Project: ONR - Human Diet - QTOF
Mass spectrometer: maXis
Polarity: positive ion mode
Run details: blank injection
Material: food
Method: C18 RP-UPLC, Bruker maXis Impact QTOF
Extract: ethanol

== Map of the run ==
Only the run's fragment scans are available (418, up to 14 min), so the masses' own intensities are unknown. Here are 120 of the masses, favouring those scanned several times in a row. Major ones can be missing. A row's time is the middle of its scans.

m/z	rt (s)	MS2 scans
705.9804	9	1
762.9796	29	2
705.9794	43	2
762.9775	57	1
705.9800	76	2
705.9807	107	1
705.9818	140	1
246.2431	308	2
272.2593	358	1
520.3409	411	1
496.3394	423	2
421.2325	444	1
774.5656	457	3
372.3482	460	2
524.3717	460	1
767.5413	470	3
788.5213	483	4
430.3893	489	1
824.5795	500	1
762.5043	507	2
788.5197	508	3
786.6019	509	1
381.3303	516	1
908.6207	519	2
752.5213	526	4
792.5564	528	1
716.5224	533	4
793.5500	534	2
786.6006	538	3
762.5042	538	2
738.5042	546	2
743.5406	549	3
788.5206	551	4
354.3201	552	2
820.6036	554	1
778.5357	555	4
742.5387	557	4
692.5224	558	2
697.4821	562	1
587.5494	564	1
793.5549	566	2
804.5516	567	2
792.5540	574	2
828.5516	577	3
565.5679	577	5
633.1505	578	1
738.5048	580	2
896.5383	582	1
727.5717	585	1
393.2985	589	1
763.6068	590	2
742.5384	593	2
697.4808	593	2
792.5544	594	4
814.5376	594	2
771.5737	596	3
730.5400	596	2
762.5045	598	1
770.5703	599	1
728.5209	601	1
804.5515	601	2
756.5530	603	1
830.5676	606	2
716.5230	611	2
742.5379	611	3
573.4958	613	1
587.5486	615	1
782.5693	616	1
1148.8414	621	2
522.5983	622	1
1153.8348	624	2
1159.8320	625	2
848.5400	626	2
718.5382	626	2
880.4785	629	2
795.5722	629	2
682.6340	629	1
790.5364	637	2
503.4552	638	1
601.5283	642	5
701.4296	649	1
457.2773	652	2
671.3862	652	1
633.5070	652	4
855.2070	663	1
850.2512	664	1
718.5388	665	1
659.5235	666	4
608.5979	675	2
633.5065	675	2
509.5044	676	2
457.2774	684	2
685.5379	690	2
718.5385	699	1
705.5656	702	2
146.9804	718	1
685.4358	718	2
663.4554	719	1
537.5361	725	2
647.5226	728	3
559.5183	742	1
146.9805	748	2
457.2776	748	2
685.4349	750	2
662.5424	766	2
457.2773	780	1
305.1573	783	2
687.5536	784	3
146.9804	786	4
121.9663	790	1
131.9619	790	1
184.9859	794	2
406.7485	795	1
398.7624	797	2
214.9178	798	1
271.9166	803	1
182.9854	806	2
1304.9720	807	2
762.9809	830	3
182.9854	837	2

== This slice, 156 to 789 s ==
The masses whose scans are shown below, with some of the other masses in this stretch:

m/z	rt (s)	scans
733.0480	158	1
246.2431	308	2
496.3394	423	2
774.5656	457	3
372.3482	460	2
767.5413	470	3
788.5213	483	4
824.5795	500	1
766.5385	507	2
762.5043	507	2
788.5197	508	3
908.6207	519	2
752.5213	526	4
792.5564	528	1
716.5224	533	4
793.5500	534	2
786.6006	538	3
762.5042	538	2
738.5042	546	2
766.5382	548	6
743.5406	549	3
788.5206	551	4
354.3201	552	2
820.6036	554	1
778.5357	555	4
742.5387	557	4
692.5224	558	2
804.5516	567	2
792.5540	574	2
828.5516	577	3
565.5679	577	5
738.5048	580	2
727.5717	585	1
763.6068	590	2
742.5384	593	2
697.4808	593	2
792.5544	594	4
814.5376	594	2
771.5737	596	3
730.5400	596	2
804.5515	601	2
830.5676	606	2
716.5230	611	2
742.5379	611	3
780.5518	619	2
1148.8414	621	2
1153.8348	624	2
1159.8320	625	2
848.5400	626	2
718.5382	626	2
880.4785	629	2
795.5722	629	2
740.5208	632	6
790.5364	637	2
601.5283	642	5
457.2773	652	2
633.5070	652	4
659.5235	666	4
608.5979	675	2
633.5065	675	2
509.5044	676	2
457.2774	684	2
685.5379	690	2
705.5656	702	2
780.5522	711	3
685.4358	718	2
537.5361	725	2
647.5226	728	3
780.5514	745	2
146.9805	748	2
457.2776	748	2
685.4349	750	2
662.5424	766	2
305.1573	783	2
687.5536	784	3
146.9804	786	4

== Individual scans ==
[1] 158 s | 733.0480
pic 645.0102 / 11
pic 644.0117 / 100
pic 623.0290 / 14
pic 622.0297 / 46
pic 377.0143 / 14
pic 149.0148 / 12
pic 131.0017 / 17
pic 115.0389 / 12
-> Tentative formulas, best first: C21H27NaO25P+ 0.09.

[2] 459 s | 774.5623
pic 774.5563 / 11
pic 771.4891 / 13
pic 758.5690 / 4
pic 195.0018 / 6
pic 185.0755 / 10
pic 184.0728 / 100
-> Probably PC 34:2;O, C42H80NO9P, as [M+H]+.
Assigned peaks: 774.5563 C42H81NO9P+ (precursor); 184.0728 C5H15NO4P+

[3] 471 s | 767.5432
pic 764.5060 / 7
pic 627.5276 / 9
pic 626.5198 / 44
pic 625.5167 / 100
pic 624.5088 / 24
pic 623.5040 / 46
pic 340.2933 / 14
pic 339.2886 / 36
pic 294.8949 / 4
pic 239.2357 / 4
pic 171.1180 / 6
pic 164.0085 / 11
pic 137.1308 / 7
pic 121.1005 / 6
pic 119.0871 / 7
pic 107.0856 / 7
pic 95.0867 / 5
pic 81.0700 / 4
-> Not annotated.

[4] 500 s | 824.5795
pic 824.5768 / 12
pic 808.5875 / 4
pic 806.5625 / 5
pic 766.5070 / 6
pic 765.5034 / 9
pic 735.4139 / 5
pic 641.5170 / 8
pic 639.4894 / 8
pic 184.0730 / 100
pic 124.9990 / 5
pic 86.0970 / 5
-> Probably PC 38:5;O, C46H82NO9P, as [M+H]+.
Assigned peaks: 824.5768 C46H83NO9P+ (precursor); 766.5070 C42H73NO9P+ (loss of C4H10); 765.5034 C43H74O9P+ (loss of C3H9N); 184.0730 C5H15NO4P+; 124.9990 C2H6O4P+; 86.0970 C5H12N+

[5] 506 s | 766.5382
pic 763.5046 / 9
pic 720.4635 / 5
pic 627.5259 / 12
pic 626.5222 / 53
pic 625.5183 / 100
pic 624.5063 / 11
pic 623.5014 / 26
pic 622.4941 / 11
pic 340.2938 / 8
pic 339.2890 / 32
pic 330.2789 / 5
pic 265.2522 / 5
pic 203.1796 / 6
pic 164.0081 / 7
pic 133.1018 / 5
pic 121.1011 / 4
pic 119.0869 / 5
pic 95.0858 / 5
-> Fragments are those of a phosphatidylethanolamine. Mass fits PE 38:5, C43H76NO8P, as [M+H]+.
Assigned peaks: 625.5183 C41H69O4+; 622.4941 C37H69NO4P+; 339.2890 C21H39O3+; 330.2789 C22H36NO+; 265.2522 C18H33O+; 203.1796 C15H23+; 133.1018 C10H13+; 121.1011 C9H13+; 95.0858 C7H11+

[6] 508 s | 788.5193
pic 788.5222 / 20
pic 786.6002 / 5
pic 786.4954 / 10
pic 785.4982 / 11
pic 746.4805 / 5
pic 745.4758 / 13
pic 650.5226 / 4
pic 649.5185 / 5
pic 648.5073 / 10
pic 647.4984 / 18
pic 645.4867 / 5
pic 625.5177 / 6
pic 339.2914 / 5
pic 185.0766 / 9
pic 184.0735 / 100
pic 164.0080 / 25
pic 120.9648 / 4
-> Tentative composition C43H76NNaO8P+. Likely class: Glycerophospholipids.
Assigned peaks: 788.5222 C43H76NNaO8P+ (precursor); 745.4758 C41H71NaO8P+ (loss of C2H5N); 648.5073 C37H72NNaO4P+; 339.2914 C21H39O3+; 164.0080 C2H8NNaO4P+

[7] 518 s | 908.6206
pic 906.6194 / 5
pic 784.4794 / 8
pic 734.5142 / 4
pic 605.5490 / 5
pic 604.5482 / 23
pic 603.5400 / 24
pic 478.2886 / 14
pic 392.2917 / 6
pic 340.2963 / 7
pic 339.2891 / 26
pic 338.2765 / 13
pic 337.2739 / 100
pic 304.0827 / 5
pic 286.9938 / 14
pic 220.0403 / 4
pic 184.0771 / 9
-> Tentative composition C47H91NO13P+.
Assigned peaks: 734.5142 C35H77NO12P+; 604.5482 C35H74NO6+; 392.2917 C20H43NO4P+; 339.2891 C21H39O3+; 337.2739 C21H37O3+; 304.0827 C15H14NO6+; 286.9938 C10H8O8P+

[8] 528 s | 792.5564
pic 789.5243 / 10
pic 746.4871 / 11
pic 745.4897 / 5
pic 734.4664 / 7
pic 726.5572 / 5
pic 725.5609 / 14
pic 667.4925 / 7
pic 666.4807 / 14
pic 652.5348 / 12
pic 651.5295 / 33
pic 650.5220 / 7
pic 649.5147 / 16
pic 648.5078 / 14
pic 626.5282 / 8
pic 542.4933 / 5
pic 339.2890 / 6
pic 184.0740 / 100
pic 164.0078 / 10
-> Ion formula C45H79NO8P+; adduct and structure open.
Assigned peaks: 746.4871 C43H71O8P+•; 666.4807 C42H67O4P+•; 542.4933 C36H64NO2+; 339.2890 C21H39O3+; 184.0740 C5H15NO4P+

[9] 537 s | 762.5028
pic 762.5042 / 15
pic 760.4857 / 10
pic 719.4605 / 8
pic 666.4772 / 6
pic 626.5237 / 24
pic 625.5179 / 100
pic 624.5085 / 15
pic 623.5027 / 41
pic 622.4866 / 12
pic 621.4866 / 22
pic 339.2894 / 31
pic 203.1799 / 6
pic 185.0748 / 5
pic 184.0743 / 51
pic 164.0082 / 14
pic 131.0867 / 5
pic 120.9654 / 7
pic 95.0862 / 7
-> Tentative composition C41H74NNaO8P+. This ion alone may not settle the call.
Assigned peaks: 762.5042 C41H74NNaO8P+ (precursor); 719.4605 C39H69NaO8P+ (loss of C2H5N); 625.5179 C39H70NaO4+; 622.4866 C40H64NO4+; 203.1799 C15H23+; 164.0082 C2H8NNaO4P+; 131.0867 C10H11+; 95.0862 C7H11+

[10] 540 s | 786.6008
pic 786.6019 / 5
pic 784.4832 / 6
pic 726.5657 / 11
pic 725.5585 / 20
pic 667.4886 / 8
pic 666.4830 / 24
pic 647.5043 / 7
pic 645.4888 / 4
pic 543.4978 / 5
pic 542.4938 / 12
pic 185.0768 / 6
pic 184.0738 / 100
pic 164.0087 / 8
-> Ion formula C44H85NO8P+; adduct and structure open.
Assigned peaks: 786.6019 C44H85NO8P+ (precursor); 647.5043 C36H72O7P+; 645.4888 C36H70O7P+; 542.4938 C36H64NO2+; 184.0738 C5H15NO4P+

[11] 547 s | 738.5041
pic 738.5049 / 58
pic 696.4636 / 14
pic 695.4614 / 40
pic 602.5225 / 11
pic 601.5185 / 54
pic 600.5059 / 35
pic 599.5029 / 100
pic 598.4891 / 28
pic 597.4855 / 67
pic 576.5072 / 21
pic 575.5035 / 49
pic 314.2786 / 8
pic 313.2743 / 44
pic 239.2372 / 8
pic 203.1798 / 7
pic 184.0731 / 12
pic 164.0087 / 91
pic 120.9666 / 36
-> Ion formula C39H74NNaO8P+; adduct and structure open. Likely class: Glycerophospholipids.
Assigned peaks: 738.5049 C39H74NNaO8P+ (precursor); 695.4614 C37H69NaO8P+ (loss of C2H5N); 601.5185 C37H70NaO4+; 599.5029 C37H68NaO4+; 597.4855 C37H66NaO4+; 313.2743 C19H37O3+; 239.2372 C16H31O+; 203.1798 C15H23+; 164.0087 C2H8NNaO4P+

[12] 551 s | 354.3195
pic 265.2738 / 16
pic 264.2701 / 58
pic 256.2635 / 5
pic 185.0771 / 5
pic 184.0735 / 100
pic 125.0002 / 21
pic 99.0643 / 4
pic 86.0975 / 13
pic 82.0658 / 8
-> Not annotated.

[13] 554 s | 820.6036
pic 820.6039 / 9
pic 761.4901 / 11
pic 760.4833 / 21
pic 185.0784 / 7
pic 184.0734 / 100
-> Probably PC 36:1;O2, C44H86NO10P, as [M+H]+.
Assigned peaks: 820.6039 C44H87NO10P+ (precursor); 184.0734 C5H15NO4P+

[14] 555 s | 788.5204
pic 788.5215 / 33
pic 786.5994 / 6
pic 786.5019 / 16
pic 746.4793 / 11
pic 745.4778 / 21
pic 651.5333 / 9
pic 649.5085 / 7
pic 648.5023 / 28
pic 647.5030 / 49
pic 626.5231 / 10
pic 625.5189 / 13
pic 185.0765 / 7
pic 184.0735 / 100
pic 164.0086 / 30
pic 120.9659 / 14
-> Tentative composition C43H76NNaO8P+.
Assigned peaks: 788.5215 C43H76NNaO8P+ (precursor); 745.4778 C41H71NaO8P+ (loss of C2H5N); 651.5333 C41H72NaO4+; 648.5023 C42H66NO4+; 164.0086 C2H8NNaO4P+

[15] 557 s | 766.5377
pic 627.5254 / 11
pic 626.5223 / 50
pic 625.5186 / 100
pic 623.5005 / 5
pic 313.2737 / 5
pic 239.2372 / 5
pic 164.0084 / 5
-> phosphatidylethanolamine; PE 38:5; C43H76NO8P; [M+H]+.
Assigned peaks: 625.5186 C41H69O4+; 313.2737 C19H37O3+; 239.2372 C16H31O+

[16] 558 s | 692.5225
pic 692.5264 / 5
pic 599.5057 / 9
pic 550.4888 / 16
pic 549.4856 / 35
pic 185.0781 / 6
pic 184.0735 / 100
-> Level 3: PC 29:0 | C37H74NO8P | [M+H]+. Sum composition; the individual chains are not resolved.
Assigned peaks: 692.5264 C37H75NO8P+ (precursor); 549.4856 C35H65O4+; 184.0735 C5H15NO4P+

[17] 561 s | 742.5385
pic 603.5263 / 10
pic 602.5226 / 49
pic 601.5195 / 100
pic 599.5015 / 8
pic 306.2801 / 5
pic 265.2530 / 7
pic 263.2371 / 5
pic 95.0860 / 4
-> Lipid: PE 36:3 (C41H76NO8P, [M+H]+).
Assigned peaks: 601.5195 C39H69O4+; 599.5015 C39H67O4+; 306.2801 C20H36NO+; 265.2530 C18H33O+; 263.2371 C18H31O+; 95.0860 C7H11+

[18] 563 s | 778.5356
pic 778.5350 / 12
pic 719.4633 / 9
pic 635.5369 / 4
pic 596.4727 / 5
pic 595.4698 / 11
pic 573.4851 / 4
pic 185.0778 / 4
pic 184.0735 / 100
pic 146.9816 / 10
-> [M+H]+ of PC 36:6, C44H76NO8P.
Assigned peaks: 778.5350 C44H77NO8P+ (precursor); 719.4633 C41H68O8P+ (loss of C3H9N); 635.5369 C43H71O3+; 573.4851 C37H65O4+; 184.0735 C5H15NO4P+

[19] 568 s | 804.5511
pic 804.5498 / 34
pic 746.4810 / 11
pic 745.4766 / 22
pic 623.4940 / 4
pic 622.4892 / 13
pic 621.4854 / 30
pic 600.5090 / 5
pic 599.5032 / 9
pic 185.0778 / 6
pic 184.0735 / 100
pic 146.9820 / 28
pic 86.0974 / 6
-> Ion formula C44H80NNaO8P+; adduct and structure open. Likely class: Glycerophospholipids.
Assigned peaks: 804.5498 C44H80NNaO8P+ (precursor); 746.4810 C41H72NaO8P+•; 745.4766 C41H71NaO8P+ (loss of C3H9N); 146.9820 C2H5NaO4P+; 86.0974 C5H12N+

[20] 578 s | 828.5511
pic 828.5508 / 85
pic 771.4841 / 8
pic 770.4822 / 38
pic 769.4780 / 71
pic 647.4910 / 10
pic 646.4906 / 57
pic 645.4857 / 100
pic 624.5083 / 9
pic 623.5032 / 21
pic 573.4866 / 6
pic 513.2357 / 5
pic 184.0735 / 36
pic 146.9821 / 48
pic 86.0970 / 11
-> Ion formula C46H80NNaO8P+; adduct and structure open. Likely class: Glycerophospholipids.
Assigned peaks: 828.5508 C46H80NNaO8P+ (precursor); 770.4822 C43H72NaO8P+•; 769.4780 C43H71NaO8P+ (loss of C3H9N); 513.2357 C27H39NaO6P+; 146.9821 C2H5NaO4P+; 86.0970 C5H12N+

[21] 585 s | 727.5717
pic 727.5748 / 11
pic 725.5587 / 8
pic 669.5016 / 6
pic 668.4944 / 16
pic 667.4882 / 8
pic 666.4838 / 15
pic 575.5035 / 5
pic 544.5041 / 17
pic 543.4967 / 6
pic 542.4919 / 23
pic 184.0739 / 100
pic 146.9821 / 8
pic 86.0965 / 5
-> Precursor loses C3H9N to 668.4944.

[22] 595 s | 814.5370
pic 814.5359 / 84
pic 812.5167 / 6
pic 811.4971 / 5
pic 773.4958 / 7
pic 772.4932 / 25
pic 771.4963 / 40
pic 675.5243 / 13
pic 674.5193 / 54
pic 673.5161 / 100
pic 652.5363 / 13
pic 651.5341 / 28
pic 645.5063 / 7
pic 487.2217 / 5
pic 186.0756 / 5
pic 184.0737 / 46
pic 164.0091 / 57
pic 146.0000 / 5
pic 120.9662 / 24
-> Ion formula C45H78NNaO8P+; adduct and structure open.
Assigned peaks: 814.5359 C45H78NNaO8P+ (precursor); 772.4932 C42H72NNaO8P+ (loss of C3H6); 771.4963 C43H73NaO8P+ (loss of C2H5N); 673.5161 C43H70NaO4+; 487.2217 C25H37NaO6P+; 164.0091 C2H8NNaO4P+; 146.0000 C4H5NO3P+

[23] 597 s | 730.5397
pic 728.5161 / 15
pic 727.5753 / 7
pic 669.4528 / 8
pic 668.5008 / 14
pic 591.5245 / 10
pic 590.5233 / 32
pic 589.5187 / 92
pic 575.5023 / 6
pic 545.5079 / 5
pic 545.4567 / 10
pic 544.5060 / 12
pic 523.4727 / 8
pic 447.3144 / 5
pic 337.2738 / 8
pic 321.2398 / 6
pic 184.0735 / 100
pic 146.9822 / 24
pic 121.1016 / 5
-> Ion formula C40H77NO8P+; adduct and structure open.
Assigned peaks: 668.5008 C38H71NO6P+ (loss of C2H6O2); 589.5187 C38H69O4+; 575.5023 C37H67O4+; 545.4567 C35H61O4+; 523.4727 C33H63O4+; 337.2738 C21H37O3+; 184.0735 C5H15NO4P+; 121.1016 C9H13+

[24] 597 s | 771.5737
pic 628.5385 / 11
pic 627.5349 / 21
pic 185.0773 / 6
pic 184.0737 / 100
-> Probably PE 38:3, C43H80NO8P, as [M+H]+. The selected precursor is its M+1 isotope peak.

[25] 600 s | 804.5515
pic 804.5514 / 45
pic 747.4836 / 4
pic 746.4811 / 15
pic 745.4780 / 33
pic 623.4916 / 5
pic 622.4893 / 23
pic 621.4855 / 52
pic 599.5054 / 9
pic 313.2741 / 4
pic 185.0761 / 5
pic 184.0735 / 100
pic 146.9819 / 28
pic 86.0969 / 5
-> Ion formula C44H80NNaO8P+; adduct and structure open.
Assigned peaks: 804.5514 C44H80NNaO8P+ (precursor); 745.4780 C41H71NaO8P+ (loss of C3H9N); 313.2741 C19H37O3+; 146.9819 C2H5NaO4P+; 86.0969 C5H12N+

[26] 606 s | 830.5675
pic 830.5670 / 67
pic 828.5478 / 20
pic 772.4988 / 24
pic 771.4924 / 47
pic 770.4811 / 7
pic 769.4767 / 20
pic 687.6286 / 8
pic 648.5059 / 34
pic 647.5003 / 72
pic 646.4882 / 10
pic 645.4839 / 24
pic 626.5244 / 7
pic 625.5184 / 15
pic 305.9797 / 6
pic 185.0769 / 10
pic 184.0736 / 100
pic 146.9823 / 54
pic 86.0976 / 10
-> Ion formula C46H82NNaO8P+; adduct and structure open.
Assigned peaks: 830.5670 C46H82NNaO8P+ (precursor); 772.4988 C43H74NaO8P+•; 771.4924 C43H73NaO8P+ (loss of C3H9N); 146.9823 C2H5NaO4P+

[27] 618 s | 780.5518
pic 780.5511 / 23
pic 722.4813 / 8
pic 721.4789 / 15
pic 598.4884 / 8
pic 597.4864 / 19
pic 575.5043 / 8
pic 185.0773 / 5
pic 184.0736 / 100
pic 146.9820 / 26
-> Tentative composition C42H80NNaO8P+.
Assigned peaks: 780.5511 C42H80NNaO8P+ (precursor); 721.4789 C39H71NaO8P+ (loss of C3H9N); 146.9820 C2H5NaO4P+

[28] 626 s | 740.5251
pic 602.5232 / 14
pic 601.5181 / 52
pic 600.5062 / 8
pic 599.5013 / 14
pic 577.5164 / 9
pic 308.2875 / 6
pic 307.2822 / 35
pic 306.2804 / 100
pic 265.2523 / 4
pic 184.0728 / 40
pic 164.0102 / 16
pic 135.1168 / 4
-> Tentative composition C39H76NNaO8P+. Likely class: Glycerophospholipids.
Assigned peaks: 601.5181 C37H70NaO4+; 600.5062 C33H72NNaO4P+; 599.5013 C37H68NaO4+; 306.2804 C20H36NO+; 265.2523 C18H33O+; 135.1168 C10H15+

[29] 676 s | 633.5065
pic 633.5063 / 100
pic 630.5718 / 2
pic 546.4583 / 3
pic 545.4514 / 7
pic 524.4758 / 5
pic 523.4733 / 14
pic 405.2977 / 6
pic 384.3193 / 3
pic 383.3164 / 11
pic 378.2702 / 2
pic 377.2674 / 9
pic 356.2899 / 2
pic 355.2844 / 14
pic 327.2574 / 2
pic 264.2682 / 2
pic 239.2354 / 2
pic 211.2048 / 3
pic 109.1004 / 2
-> Likely formula C37H70O6 ([M+Na]+, ion C37H70NaO6+).
Assigned peaks: 633.5063 C37H70NaO6+ (precursor); 545.4514 C33H62NaO4+ (loss of C4H8O2); 405.2977 C23H42NaO4+; 383.3164 C23H43O4+; 377.2674 C21H38NaO4+; 211.2048 C14H27O+; 109.1004 C8H13+

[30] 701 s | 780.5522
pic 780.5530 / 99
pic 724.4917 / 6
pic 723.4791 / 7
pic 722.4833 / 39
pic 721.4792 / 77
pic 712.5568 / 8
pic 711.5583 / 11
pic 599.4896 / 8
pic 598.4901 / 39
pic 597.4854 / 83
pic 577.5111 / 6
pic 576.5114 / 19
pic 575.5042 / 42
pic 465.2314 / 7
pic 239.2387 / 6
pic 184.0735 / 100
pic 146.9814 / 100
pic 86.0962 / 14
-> Ion formula C42H80NNaO8P+; adduct and structure open.
Assigned peaks: 780.5530 C42H80NNaO8P+ (precursor); 724.4917 C38H72NNaO8P+ (loss of C4H8); 722.4833 C39H72NaO8P+•; 721.4792 C39H71NaO8P+ (loss of C3H9N); 239.2387 C16H31O+; 146.9814 C2H5NaO4P+; 86.0962 C5H12N+

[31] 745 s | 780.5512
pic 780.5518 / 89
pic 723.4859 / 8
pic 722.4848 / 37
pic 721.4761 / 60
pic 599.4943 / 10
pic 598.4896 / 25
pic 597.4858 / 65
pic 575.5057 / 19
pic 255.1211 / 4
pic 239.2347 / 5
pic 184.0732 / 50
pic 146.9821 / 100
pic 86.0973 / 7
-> Likely formula C42H80NO8P ([M+Na]+, ion C42H80NNaO8P+).
Assigned peaks: 780.5518 C42H80NNaO8P+ (precursor); 722.4848 C39H72NaO8P+•; 721.4761 C39H71NaO8P+ (loss of C3H9N); 575.5057 C37H67O4+; 255.1211 C11H20NaO5+; 146.9821 C2H5NaO4P+; 86.0973 C5H12N+

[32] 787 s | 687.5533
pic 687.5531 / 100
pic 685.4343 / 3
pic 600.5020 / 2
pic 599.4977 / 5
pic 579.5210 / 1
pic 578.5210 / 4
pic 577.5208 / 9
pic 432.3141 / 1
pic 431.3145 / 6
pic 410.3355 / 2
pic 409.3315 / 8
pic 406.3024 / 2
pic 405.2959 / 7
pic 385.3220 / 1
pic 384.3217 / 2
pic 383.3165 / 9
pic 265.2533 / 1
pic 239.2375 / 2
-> Likely formula C41H76O6 ([M+Na]+, ion C41H76NaO6+).
Assigned peaks: 687.5531 C41H76NaO6+ (precursor); 599.4977 C37H68NaO4+ (loss of C4H8O2); 431.3145 C25H44NaO4+; 405.2959 C23H42NaO4+; 383.3165 C23H43O4+; 265.2533 C18H33O+; 239.2375 C16H31O+

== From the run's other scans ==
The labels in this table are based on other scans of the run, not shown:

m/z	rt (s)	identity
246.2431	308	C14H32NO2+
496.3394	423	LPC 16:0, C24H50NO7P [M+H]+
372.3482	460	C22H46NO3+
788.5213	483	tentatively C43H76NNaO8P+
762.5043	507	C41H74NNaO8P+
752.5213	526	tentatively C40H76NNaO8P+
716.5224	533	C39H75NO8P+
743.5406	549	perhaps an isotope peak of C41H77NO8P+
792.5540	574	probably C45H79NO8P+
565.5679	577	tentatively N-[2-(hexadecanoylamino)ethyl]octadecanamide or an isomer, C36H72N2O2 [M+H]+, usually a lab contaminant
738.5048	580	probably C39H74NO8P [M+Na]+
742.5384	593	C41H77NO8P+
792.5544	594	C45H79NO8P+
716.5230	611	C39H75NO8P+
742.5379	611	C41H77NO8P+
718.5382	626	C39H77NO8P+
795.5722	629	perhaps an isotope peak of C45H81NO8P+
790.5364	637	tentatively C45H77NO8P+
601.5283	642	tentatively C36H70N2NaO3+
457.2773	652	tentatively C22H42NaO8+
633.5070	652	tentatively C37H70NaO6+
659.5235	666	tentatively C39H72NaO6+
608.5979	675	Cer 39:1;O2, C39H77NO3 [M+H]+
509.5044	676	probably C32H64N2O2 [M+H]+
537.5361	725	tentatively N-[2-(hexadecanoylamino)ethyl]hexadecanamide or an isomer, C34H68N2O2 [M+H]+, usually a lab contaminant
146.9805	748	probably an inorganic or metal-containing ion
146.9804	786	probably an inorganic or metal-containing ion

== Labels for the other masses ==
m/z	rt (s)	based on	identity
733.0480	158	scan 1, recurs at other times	unknown (perhaps background, or a peak's tail)
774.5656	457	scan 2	likely PC 34:2;O, C42H80NO9P [M+H]+
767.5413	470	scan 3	unknown
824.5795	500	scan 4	likely PC 38:5;O, C46H82NO9P [M+H]+
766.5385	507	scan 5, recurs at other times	PE 38:5, C43H76NO8P [M+H]+ (perhaps background, or a peak's tail)
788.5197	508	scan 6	tentatively C43H76NNaO8P+
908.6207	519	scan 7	tentatively C47H91NO13P+
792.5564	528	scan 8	C45H79NO8P+
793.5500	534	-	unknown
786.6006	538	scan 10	C44H85NO8P+
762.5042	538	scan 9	tentatively C41H74NNaO8P+
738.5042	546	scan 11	C39H74NNaO8P+
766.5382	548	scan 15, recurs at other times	PE 38:5, C43H76NO8P [M+H]+ (perhaps background, or a peak's tail)
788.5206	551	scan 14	tentatively C43H76NNaO8P+
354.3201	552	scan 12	unknown
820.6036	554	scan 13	likely PC 36:1;O2, C44H86NO10P [M+H]+
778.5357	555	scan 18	PC 36:6, C44H76NO8P [M+H]+
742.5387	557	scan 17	PE 36:3, C41H76NO8P [M+H]+
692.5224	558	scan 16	PC 29:0, C37H74NO8P [M+H]+
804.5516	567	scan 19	C44H80NNaO8P+
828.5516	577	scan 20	C46H80NNaO8P+
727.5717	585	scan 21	unknown
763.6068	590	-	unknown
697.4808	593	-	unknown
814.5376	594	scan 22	C45H78NNaO8P+
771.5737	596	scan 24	perhaps an isotope peak of C43H81NO8P+
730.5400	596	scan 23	C40H77NO8P+
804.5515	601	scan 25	C44H80NNaO8P+
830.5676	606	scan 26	C46H82NNaO8P+
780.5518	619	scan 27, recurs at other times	tentatively C42H80NNaO8P+ (perhaps background, or a peak's tail)
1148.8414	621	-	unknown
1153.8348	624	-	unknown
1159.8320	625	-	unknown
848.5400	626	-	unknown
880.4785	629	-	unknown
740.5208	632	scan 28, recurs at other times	tentatively C39H76NNaO8P+ (perhaps background, or a peak's tail)
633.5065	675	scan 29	probably C37H70O6 [M+Na]+
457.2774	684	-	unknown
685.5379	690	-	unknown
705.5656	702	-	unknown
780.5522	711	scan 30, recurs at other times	C42H80NNaO8P+ (perhaps background, or a peak's tail)
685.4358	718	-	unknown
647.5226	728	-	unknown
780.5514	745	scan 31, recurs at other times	probably C42H80NO8P [M+Na]+ (perhaps background, or a peak's tail)
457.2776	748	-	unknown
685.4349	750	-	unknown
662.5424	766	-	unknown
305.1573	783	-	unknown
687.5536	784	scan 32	probably C41H76O6 [M+Na]+